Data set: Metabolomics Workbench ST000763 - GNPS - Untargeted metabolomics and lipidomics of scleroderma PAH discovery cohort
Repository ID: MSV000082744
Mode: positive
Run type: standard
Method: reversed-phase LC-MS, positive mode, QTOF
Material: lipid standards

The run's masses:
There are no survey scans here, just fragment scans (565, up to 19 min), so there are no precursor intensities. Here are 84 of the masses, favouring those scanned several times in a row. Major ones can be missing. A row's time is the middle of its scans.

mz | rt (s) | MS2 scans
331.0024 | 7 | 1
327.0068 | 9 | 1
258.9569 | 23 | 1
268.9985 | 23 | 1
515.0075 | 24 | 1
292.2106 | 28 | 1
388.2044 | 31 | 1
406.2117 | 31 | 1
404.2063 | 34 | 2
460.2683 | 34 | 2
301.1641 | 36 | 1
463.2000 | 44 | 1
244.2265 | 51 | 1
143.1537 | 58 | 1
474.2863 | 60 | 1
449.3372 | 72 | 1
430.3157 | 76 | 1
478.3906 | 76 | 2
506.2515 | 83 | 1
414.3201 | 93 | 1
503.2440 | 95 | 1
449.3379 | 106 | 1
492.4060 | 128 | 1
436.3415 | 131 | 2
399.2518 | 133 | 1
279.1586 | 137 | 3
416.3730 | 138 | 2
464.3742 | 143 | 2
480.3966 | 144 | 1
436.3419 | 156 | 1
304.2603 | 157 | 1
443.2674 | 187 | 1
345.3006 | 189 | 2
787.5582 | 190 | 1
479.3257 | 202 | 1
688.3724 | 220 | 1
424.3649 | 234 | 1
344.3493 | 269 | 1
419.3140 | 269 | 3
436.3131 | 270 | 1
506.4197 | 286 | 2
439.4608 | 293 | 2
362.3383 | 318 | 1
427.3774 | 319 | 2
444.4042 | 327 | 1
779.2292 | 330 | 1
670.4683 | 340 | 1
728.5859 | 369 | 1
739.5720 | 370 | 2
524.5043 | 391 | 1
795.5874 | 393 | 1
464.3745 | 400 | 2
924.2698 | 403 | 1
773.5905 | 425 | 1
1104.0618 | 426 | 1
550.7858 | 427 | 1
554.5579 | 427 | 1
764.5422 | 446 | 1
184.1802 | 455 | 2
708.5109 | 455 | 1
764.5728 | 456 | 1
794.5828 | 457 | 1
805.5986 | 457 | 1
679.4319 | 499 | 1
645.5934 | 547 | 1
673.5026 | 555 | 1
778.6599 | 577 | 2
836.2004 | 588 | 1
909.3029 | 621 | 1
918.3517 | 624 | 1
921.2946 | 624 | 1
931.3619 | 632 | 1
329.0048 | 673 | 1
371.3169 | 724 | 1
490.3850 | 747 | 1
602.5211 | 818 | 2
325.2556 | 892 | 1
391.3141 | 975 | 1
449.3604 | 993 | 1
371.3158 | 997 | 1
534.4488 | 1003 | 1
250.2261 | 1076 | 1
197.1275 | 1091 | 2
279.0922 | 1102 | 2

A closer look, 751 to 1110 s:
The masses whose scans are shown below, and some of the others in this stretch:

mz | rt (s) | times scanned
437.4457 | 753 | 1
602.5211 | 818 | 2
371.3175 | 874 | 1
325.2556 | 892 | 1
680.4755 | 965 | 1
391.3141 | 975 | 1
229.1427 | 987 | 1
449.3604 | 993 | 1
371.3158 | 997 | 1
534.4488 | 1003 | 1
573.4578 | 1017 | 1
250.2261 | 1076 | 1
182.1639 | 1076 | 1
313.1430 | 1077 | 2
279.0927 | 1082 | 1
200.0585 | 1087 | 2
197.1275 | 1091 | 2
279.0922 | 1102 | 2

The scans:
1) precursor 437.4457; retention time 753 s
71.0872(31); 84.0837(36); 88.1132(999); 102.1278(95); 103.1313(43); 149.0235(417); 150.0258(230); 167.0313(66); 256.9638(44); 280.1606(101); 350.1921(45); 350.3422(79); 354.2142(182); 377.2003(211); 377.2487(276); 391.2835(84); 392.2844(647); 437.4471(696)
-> Fragments with one fitting formula: 102.1278 C6H16N+, 88.1132 C5H14N+. Formula: undetermined. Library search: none.

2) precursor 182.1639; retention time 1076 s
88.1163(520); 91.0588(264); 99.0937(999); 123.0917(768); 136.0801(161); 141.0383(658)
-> Mass differences fit C3H9N to 123.0917. Fragments with one fitting formula: 123.0917 C7H11N2+. Formula: undetermined. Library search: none.

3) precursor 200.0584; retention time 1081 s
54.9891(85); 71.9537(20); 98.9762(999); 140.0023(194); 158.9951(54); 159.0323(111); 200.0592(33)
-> Reads as calcium adduct ion (CaC7H14NO3+). Confidence 0.58.

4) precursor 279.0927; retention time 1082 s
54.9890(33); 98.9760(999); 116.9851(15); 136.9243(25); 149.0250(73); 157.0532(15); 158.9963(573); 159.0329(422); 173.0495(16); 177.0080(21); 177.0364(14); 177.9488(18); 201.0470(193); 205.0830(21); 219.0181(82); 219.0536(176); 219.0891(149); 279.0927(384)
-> The ion is C18H16OP+. Some main peaks are unassigned, so the spectrum may be mixed.

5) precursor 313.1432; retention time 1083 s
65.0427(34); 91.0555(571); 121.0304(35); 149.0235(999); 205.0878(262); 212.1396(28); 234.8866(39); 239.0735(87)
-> Likely Benzyl butyl phthalate, CCCCOC(=O)c1ccccc1C(=O)OCc1ccccc1 or a close isomer (C19H20O4, [M+H]+). Confidence 0.80. Likely class: Benzene and substituted derivatives. This scan alone may not settle the call.
Peak assignments: m/z 149.0235 C8H5O3+ (loss of C11H16O)

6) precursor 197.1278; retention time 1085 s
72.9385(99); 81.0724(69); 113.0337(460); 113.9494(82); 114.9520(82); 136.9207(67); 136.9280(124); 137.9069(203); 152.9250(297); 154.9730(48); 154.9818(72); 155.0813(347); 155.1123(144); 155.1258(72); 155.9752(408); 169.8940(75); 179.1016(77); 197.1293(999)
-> Tentative composition C10H17N2O2+.

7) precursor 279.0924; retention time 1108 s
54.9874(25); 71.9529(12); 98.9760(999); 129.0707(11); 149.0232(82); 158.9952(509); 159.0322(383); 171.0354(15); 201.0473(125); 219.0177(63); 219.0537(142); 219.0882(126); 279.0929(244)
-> Reads as metal adduct ion. Confidence 0.62.

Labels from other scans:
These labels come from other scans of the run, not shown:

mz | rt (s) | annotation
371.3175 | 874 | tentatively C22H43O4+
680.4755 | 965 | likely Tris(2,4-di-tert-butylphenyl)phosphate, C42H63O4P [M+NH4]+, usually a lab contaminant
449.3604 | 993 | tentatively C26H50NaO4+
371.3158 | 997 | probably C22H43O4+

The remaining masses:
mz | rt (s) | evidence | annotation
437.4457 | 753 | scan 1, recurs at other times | no label (perhaps background, or a peak's tail)
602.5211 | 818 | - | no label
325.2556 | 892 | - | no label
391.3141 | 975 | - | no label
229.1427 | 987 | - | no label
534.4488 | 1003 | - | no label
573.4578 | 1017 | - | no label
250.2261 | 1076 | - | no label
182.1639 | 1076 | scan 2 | no label
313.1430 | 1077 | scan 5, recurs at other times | likely Benzyl butyl phthalate or an isomer, C19H20O4 [M+H]+, usually a lab contaminant (perhaps background, or a peak's tail)
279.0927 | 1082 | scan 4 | probably C18H16OP+ (the spectrum may be mixed)
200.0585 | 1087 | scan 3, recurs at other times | probably a calcium adduct ion (perhaps background, or a peak's tail)
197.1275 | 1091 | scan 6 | tentatively C10H17N2O2+
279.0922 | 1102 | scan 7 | probably a metal adduct ion